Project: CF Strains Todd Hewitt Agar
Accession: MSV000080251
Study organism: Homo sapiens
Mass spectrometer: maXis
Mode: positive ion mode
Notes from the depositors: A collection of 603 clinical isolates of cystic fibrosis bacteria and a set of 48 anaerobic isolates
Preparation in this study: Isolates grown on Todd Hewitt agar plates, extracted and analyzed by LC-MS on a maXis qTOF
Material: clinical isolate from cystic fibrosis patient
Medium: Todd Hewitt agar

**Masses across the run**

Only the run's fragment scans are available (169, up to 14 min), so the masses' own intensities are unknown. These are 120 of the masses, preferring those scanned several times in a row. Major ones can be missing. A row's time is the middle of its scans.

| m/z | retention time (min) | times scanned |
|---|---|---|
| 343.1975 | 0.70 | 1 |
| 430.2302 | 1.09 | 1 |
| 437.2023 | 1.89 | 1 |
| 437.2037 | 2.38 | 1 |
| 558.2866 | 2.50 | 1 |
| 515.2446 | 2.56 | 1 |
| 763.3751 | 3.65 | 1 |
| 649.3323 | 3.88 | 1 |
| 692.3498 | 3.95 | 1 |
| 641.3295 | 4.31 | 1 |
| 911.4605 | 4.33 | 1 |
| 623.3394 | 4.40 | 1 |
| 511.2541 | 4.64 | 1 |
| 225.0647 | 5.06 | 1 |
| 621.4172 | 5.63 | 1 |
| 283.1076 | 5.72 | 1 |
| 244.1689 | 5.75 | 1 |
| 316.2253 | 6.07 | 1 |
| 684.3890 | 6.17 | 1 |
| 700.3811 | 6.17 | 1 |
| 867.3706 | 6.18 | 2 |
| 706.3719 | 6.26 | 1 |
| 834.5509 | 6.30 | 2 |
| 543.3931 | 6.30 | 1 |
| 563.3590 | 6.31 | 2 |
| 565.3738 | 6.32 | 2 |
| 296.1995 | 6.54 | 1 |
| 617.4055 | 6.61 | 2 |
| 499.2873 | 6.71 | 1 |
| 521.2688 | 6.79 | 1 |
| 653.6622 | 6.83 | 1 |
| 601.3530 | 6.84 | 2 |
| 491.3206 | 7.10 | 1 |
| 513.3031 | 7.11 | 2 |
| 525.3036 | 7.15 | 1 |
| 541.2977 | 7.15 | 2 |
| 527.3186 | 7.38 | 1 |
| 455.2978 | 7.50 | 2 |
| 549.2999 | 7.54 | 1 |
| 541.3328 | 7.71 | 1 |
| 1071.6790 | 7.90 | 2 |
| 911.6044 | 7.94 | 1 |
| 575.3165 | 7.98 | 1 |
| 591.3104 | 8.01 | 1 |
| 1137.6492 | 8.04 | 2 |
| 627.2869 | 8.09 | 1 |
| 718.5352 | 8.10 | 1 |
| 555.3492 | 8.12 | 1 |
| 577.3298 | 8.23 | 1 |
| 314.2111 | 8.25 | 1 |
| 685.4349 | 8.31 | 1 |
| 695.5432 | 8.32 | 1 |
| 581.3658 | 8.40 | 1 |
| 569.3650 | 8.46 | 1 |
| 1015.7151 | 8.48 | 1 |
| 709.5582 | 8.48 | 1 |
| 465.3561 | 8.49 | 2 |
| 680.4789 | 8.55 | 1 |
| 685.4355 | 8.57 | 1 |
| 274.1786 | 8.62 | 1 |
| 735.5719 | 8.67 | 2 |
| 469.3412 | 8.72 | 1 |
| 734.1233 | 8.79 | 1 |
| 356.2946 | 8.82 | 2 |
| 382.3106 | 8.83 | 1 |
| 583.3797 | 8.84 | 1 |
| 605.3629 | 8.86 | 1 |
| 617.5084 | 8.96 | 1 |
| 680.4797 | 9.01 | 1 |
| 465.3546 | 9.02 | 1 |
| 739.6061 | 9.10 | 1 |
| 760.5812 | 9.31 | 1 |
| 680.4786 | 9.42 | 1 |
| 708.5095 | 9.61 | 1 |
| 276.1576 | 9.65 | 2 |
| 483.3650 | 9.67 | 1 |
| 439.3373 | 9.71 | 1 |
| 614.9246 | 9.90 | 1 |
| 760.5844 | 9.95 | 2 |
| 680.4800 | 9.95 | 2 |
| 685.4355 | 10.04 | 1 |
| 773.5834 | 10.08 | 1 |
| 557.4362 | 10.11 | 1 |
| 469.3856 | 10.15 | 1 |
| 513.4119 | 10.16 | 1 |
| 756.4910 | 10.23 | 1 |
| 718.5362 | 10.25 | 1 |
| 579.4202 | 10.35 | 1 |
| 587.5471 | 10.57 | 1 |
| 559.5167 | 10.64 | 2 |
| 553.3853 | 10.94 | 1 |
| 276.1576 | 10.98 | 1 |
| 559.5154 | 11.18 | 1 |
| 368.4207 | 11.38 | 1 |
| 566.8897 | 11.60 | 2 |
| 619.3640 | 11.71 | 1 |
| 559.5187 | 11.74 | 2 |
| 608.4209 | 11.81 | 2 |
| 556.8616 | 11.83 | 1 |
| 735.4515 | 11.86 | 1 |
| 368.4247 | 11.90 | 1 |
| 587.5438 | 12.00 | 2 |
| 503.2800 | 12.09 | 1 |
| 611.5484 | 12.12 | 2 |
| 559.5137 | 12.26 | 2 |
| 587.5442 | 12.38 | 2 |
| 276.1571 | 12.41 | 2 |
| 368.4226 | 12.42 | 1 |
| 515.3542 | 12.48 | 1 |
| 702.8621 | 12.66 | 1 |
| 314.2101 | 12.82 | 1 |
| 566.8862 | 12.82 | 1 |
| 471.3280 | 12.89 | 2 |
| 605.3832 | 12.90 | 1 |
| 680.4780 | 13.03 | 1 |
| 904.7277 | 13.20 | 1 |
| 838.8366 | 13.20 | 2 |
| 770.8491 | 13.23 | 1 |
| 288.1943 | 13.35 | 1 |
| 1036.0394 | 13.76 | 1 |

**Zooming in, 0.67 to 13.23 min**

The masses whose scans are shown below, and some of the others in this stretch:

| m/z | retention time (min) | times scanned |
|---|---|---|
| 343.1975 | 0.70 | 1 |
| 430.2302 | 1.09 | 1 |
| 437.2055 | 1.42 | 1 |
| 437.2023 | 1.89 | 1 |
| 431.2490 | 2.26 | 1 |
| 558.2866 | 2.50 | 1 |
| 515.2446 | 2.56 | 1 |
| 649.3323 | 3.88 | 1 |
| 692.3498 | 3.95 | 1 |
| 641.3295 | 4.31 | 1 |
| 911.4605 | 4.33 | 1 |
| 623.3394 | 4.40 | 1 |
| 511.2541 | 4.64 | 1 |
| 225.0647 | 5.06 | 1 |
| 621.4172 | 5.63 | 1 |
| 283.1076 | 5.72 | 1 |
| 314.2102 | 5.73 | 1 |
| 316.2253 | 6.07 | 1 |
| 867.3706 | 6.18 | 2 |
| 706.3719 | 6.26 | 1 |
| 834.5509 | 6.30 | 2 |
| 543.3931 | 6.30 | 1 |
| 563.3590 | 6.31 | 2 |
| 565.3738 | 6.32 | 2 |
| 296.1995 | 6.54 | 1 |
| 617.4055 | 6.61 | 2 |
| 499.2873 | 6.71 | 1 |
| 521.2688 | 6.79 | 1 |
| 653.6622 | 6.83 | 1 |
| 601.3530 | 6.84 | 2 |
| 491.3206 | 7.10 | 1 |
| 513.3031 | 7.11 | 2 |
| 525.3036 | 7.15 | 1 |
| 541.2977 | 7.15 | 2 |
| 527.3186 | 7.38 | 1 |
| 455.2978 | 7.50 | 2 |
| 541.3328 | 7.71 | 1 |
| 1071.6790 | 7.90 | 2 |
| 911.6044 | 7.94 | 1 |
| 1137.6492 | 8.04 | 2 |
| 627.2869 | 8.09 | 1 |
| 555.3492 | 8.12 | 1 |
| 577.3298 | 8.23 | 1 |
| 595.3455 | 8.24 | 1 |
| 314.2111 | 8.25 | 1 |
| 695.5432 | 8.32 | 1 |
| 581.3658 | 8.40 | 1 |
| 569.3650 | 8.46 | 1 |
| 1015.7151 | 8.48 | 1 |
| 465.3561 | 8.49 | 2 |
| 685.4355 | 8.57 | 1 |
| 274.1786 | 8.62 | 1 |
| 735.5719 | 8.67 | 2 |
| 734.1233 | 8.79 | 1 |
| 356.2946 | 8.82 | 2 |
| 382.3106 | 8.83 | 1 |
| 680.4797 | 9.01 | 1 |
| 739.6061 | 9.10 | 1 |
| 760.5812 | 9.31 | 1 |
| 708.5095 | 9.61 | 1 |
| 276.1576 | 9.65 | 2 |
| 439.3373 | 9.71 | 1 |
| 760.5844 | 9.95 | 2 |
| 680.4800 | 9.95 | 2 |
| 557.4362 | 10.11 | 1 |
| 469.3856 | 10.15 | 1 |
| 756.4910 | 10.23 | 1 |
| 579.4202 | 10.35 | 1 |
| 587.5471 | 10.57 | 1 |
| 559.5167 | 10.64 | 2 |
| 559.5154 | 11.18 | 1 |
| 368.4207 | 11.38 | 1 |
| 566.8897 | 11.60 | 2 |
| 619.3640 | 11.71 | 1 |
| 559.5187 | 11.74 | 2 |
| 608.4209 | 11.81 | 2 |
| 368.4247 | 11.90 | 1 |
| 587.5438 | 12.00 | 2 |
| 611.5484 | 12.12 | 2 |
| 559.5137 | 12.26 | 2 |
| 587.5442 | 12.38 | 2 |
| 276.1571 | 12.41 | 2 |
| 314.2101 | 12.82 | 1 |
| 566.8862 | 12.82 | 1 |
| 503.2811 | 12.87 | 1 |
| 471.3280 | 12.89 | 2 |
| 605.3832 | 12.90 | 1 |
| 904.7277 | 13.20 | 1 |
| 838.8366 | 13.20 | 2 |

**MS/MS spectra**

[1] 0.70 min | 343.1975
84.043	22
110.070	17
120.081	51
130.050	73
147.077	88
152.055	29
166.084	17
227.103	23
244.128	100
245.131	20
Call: Best ion formula, uncertain: C15H27N4O5+. Confidence 0.65.
Ranked candidates for C15H26N4O5 [M+H]+:
- Val-Pro-Gln, CC(C)C(N)C(=O)N1CCCC1C(=O)NC(CCC(N)=O)C(=O)O 18%
- Val-Gln-Pro, CC(C)C(N)C(=O)NC(CCC(N)=O)C(=O)N1CCCC1C(=O)O 9%
- none of these 73%
Annotated peaks:
- 84.043: C4H6NO+
- 110.070: C5H8N3+
- 120.081: C8H10N+
- 130.050: C5H8NO3+
- 147.077: C5H11N2O3+
- 152.055: C4H10NO5+
- 227.103: C10H15N2O4+
- 244.128: C10H18N3O4+

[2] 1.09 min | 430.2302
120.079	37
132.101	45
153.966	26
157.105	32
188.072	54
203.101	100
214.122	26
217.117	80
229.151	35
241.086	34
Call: Best ion formula, uncertain: C18H32N5O7+. The call may need more than this one scan. Confidence 0.62.
Annotated peaks:
- 132.101: C6H14NO2+
- 188.072: C11H10NO2+
- 203.101: C8H15N2O4+
- 214.122: C14H16NO+
- 217.117: C9H17N2O4+
- 241.086: C15H13O3+

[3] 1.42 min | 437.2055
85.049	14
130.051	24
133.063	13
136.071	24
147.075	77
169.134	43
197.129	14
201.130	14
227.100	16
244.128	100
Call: By mass alone: 147.075 C5H11N2O3+.

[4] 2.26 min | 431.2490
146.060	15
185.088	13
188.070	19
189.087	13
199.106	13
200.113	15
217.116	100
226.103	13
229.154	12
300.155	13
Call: Unknown.

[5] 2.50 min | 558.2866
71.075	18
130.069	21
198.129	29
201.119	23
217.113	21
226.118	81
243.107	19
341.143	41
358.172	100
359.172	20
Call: C23H40N7O9+; most likely C23H39N7O9 as [M+H]+. No structure assigned. A better scan would help confirm this. Confidence 0.79.
Ranked candidates for C23H39N7O9 [M+H]+:
- CC(C)CC(NC(=O)C(N)CO)C(=O)N1CCCC1C(=O)NC(CCC(N)=O)C(=O)NC(CC(N)=O)C(=O)O 12%
- CCC(C)C(NC(=O)C(N)CO)C(=O)N1CCCC1C(=O)NC(CCC(N)=O)C(=O)NC(CC(N)=O)C(=O)O (in silico) 6%
- none of these 82%
Annotated peaks:
- 226.118: C10H16N3O3+
- 358.172: C14H24N5O6+

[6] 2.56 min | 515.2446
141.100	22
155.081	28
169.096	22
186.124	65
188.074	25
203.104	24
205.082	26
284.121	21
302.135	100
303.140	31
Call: C21H35N6O9+; most likely C21H34N6O9 as [M+H]+. No structure assigned. Confidence 0.86. Class: Carboxylic acids and derivatives. A better scan would help confirm this.
Ranked candidates for C21H34N6O9 [M+H]+:
- CC(C)C(NC(=O)C(N)CC(N)=O)C(=O)N1CCCC1C(=O)NCC(=O)NC(CCC(=O)O)C(=O)O (in silico) 17%
- none of these 83%
Annotated peaks:
- 155.081: C7H11N2O2+
- 169.096: C8H13N2O2+
- 186.124: C8H16N3O2+
- 203.104: C9H11N6+
- 302.135: C12H20N3O6+

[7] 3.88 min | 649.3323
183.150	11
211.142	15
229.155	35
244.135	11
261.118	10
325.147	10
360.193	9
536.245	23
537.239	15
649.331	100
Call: Best ion formula, uncertain: C32H46N6NaO7+. This ion alone may not settle the call. Confidence 0.73.
Annotated peaks:
- 183.150: C10H19N2O+
- 649.331: C32H46N6NaO7+ precursor

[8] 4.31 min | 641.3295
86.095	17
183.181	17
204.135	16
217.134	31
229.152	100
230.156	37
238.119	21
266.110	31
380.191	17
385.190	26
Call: By mass alone: 86.095 C5H12N+.

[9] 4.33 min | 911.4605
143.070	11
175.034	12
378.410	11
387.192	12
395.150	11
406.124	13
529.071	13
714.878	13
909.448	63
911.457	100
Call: C46H64N8NaO10+; most likely C46H64N8O10 as [M+Na]+. No structure assigned. Confidence 0.85. Class: Carboxylic acids and derivatives. This ion alone may not settle the call.
Annotated peaks:
- 143.070: C7H11O3+
- 378.410: C26H52N+
- 529.071: C22H14N6NaO9+
- 911.457: C46H64N8NaO10+ precursor

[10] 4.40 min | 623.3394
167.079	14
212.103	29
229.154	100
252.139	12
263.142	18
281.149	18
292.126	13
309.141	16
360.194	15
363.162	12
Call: Best ion formula, uncertain: C29H47N6O9+. The call may need more than this one scan. Confidence 0.63.
Annotated peaks:
- 229.154: C11H21N2O3+
- 252.139: C17H18NO+
- 263.142: C19H19O+
- 360.194: C12H30N3O9+

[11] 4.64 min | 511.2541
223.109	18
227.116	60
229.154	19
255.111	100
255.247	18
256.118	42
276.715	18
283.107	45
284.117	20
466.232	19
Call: C27H35N4O6+; most likely C27H34N4O6 as [M+H]+. No structure assigned. A better scan would help confirm this. Confidence 0.87.
Annotated peaks:
- 227.116: C14H15N2O+
- 229.154: C11H21N2O3+
- 255.111: C15H15N2O2+
- 283.107: C16H15N2O3+
- 466.232: C26H32N3O5+

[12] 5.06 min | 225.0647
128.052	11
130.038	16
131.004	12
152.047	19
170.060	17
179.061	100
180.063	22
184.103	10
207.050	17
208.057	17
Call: [M+H]+ of C13H8N2O2; best candidate, uncertain: phenazine-1-carboxylic acid, O=C(O)c1cccc2nc3ccccc3nc12.

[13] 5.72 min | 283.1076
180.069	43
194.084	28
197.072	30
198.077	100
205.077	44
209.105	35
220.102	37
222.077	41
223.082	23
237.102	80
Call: C16H15N2O3+; most likely C16H14N2O3 as [M+H]+. No structure assigned. Confidence 0.90.
Annotated peaks:
- 205.077: C14H9N2+
- 209.105: C14H13N2+
- 237.102: C15H13N2O+

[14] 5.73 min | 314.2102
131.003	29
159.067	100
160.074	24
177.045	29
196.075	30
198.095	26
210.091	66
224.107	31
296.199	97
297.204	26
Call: Best ion formula, uncertain: C20H28NO2+. Some main peaks are unassigned, so the spectrum may be mixed.

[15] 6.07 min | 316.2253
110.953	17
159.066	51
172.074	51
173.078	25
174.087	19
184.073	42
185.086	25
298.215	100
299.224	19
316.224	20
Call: Mass differences fit H2O to 298.215. Ranked ion formulas (unconfirmed): C20H30NO2+, score 0.63. Top candidate: [M+H]+ of C20H29NO2. If C20H30NO2+: assigned product ions: 298.215 C20H28NO+, 172.074 C11H10NO+.

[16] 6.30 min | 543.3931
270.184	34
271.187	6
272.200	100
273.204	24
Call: Best ion formula, uncertain: C36H51N2O2+. Confidence 0.76.
Annotated peaks:
- 270.184: C18H24NO+
- 272.200: C18H26NO+

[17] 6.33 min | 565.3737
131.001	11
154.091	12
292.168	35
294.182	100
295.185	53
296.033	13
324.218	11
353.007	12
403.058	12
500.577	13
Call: Best ion formula, uncertain: C36H50N2NaO2+. This ion alone may not settle the call.

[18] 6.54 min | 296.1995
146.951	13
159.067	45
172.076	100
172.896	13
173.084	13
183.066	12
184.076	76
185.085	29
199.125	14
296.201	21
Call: Ranked ion formulas (unconfirmed): C20H26NO+, score 0.71. Top candidate: [M+H]+ of C20H25NO. If C20H26NO+: peaks explained: 184.076 C12H10NO+, 172.076 C11H10NO+.

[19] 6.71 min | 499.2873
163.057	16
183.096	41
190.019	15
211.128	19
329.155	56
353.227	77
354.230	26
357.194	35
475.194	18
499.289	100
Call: Best ion formula, uncertain: C24H44NaO9+. A better scan would help confirm this.

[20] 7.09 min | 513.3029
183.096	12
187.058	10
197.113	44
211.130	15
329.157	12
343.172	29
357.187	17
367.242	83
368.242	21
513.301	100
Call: Best ion formula, uncertain: C25H46NaO9+. Confidence 0.54.
Ranked candidates for C25H46O9 [M+Na]+:
- CCCCCCCC(CC(=O)O)OC(=O)CC(CCCCCC)OC1OC(C)C(O)C(O)C1O 13%
- CCCCCCCC(CC(=O)O)OC(=O)CC(CCCCCCC)OC1OCC(O)C(O)C1O 4%
- none of these 83%
Annotated peaks:
- 187.058: C6H12NaO5+
- 197.113: C9H18NaO3+
- 211.130: C10H20NaO3+
- 367.242: C19H36NaO5+
- 513.301: C25H46NaO9+ precursor

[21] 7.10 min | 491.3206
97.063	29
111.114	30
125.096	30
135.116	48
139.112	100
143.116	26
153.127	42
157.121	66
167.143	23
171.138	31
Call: C25H47O9+; most likely C25H46O9 as [M+H]+. No structure assigned. Confidence 0.80.
Ranked candidates for C25H46O9 [M+H]+:
- CCCCCCCC(CC(=O)O)OC(=O)CC(CCCCCC)OC1OC(C)C(O)C(O)C1O 38%
- CCCCCCCC(CC(=O)O)OC(=O)CC(CCCCCCC)OC1OCC(O)C(O)C1O 7%
- none of these 55%
Annotated peaks:
- 97.063: C6H9O+
- 125.096: C8H13O+
- 135.116: C10H15+
- 139.112: C9H15O+
- 153.127: C10H17O+
- 157.121: C9H17O2+
- 167.143: C11H19O+
- 171.138: C10H19O2+

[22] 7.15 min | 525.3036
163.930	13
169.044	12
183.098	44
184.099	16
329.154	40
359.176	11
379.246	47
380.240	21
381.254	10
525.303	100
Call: Mass differences fit C6H10O4 to 379.246.

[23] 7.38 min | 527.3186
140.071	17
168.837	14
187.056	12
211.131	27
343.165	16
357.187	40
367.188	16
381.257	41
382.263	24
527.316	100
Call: Best ion formula, uncertain: C26H48NaO9+. A better scan would help confirm this.

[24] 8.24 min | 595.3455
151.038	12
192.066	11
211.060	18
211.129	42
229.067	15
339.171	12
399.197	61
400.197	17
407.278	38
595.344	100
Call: No annotation.

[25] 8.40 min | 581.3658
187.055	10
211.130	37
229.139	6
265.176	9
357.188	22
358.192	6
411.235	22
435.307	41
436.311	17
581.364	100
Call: Best ion formula, uncertain: C30H54NaO9+. Confidence 0.60.
Ranked candidates for C30H54O9 [M+Na]+:
- CCCCCCC=CCCCC(CC(=O)OC(CCCCCCC)CC(=O)O)OC1OC(C)C(O)C(O)C1O 10%
- none of these 90%
Annotated peaks:
- 211.130: C10H20NaO3+
- 229.139: C10H22NaO4+
- 265.176: C14H26NaO3+
- 435.307: C24H44NaO5+
- 581.364: C30H54NaO9+ precursor

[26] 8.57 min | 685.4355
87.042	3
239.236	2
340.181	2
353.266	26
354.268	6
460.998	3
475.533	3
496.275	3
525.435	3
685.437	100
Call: The ion is C42H63NaO4P+. This ion alone may not settle the call.

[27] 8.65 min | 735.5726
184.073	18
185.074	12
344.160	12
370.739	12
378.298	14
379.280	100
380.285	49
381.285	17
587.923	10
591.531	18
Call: Best ion formula, uncertain: C42H80NaO8+. A better scan would help confirm this. Confidence 0.86.

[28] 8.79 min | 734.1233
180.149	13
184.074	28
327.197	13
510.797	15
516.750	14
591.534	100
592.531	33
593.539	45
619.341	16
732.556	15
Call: No annotation.

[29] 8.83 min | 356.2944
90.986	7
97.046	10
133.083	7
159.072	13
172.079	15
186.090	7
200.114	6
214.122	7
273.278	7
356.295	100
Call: Best ion formula, uncertain: C24H38NO+. A better scan would help confirm this.

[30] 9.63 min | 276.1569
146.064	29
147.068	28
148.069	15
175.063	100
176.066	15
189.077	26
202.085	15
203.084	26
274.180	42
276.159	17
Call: The ion is C16H22NO3+. A better scan would help confirm this. Some main peaks are unassigned, so the spectrum may be mixed.

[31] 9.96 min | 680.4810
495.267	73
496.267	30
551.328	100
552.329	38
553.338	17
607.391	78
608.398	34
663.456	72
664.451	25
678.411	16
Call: Best ion formula, uncertain: C42H67NO4P+. Confidence 0.86. Class: Organic phosphoric acids and derivatives.
Annotated peaks:
- 495.267: C30H40O4P+
- 551.328: C34H48O4P+
- 553.338: C34H50O4P+
- 607.391: C38H56O4P+
- 663.456: C42H64O4P+
- 664.451: C41H63NO4P+

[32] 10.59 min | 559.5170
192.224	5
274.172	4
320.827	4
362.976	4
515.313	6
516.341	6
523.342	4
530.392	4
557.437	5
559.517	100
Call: Best ion formula, uncertain: C34H68N2NaO2+. This ion alone may not settle the call.

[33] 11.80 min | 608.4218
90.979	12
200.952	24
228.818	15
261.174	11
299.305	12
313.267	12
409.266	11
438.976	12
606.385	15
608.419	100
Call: Best ion formula, uncertain: C38H55N3NaO2+. This ion alone may not settle the call.

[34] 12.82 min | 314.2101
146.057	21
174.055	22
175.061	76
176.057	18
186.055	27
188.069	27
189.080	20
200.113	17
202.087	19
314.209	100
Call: C20H28NO2+; most likely C20H27NO2 as [M+H]+. No structure assigned.

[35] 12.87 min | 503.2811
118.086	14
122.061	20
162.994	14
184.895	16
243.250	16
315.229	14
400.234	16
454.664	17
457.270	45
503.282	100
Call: By mass alone: 118.086 C5H12NO2+.

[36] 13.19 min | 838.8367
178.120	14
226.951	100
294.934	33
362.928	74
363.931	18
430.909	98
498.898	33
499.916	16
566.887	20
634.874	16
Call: Reads as salt cluster ion. A better scan would help confirm this. Confidence 0.70.

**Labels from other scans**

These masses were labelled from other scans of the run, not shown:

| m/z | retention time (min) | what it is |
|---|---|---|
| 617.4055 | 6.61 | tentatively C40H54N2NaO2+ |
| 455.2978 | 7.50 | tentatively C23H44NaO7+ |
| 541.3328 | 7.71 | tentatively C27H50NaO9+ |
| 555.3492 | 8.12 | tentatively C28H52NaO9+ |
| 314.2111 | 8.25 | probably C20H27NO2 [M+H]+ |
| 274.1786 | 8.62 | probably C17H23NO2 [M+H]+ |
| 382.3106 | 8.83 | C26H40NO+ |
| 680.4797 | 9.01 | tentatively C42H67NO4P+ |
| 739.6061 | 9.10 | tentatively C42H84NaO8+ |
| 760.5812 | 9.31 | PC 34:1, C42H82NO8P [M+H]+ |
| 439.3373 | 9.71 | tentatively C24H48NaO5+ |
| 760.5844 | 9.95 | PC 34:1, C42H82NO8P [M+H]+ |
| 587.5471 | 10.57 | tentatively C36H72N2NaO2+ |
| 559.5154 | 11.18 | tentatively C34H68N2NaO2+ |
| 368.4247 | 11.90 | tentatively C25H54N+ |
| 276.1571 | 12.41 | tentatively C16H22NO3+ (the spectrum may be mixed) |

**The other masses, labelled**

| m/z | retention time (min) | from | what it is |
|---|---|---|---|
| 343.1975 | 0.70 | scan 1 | tentatively C15H27N4O5+ |
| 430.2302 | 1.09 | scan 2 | tentatively C18H32N5O7+ |
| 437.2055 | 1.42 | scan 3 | unknown |
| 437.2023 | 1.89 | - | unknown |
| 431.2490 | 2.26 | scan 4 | unknown |
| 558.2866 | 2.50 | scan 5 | probably C23H39N7O9 [M+H]+ |
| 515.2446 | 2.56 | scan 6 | probably C21H34N6O9 [M+H]+ |
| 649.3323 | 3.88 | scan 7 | tentatively C32H46N6NaO7+ |
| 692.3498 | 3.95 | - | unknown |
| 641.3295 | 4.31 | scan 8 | unknown |
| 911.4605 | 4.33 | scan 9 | probably C46H64N8O10 [M+Na]+ |
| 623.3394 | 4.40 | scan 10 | tentatively C29H47N6O9+ |
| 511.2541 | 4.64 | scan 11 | probably C27H34N4O6 [M+H]+ |
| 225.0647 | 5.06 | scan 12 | tentatively phenazine-1-carboxylic acid, C13H8N2O2 [M+H]+ |
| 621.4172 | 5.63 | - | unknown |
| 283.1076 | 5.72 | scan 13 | probably C16H14N2O3 [M+H]+ |
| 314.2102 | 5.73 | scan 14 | tentatively C20H28NO2+ (the spectrum may be mixed) |
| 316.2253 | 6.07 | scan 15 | unknown |
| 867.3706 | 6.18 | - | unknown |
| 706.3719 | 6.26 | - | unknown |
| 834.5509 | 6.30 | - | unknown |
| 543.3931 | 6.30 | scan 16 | tentatively C36H51N2O2+ |
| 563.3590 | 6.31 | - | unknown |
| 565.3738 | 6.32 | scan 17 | tentatively C36H50N2NaO2+ |
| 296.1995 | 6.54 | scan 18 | unknown |
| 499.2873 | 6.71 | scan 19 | tentatively C24H44NaO9+ |
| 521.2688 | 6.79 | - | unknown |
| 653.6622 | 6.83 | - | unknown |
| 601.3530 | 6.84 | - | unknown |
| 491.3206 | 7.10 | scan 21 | probably C25H46O9 [M+H]+ |
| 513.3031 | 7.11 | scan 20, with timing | probably [M+Na]+ of the molecule that gives 491.3206 (C25H46O9) |
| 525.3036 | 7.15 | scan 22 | unknown |
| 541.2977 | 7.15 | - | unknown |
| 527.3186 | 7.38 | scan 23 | tentatively C26H48NaO9+ |
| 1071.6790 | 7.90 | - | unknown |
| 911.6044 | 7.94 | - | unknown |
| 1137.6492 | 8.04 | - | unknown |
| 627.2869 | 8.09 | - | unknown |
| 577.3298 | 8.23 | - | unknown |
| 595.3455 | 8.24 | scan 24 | unknown |
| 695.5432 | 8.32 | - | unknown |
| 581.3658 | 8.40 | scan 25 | tentatively C30H54NaO9+ |
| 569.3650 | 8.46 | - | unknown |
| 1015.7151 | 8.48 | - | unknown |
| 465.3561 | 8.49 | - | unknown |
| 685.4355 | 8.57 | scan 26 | probably C42H63NaO4P+ |
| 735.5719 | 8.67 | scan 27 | tentatively C42H80NaO8+ |
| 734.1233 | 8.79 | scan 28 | unknown |
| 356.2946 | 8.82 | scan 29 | tentatively C24H38NO+ |
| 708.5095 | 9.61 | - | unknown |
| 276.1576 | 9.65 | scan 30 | probably C16H22NO3+ (the spectrum may be mixed) |
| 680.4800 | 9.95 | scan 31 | tentatively C42H67NO4P+ |
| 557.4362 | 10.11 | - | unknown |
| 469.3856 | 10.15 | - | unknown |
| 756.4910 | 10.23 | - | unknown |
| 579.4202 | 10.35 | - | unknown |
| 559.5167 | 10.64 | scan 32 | tentatively C34H68N2NaO2+ |
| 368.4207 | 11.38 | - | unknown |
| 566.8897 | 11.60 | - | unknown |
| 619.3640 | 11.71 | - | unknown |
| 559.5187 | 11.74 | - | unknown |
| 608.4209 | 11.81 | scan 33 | tentatively C38H55N3NaO2+ |
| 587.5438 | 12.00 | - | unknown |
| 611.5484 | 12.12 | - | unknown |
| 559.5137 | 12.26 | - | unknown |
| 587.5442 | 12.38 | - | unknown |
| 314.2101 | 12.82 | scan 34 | probably C20H27NO2 [M+H]+ |
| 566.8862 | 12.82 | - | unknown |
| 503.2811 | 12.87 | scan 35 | unknown |
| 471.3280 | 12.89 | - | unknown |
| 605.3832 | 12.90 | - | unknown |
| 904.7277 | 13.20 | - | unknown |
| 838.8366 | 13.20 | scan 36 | probably a salt cluster ion |

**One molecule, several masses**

- At 7.10 min, 2 masses probably come from one molecule, C25H46O9: 491.3206 [M+H]+ and 513.3031 [M+Na]+.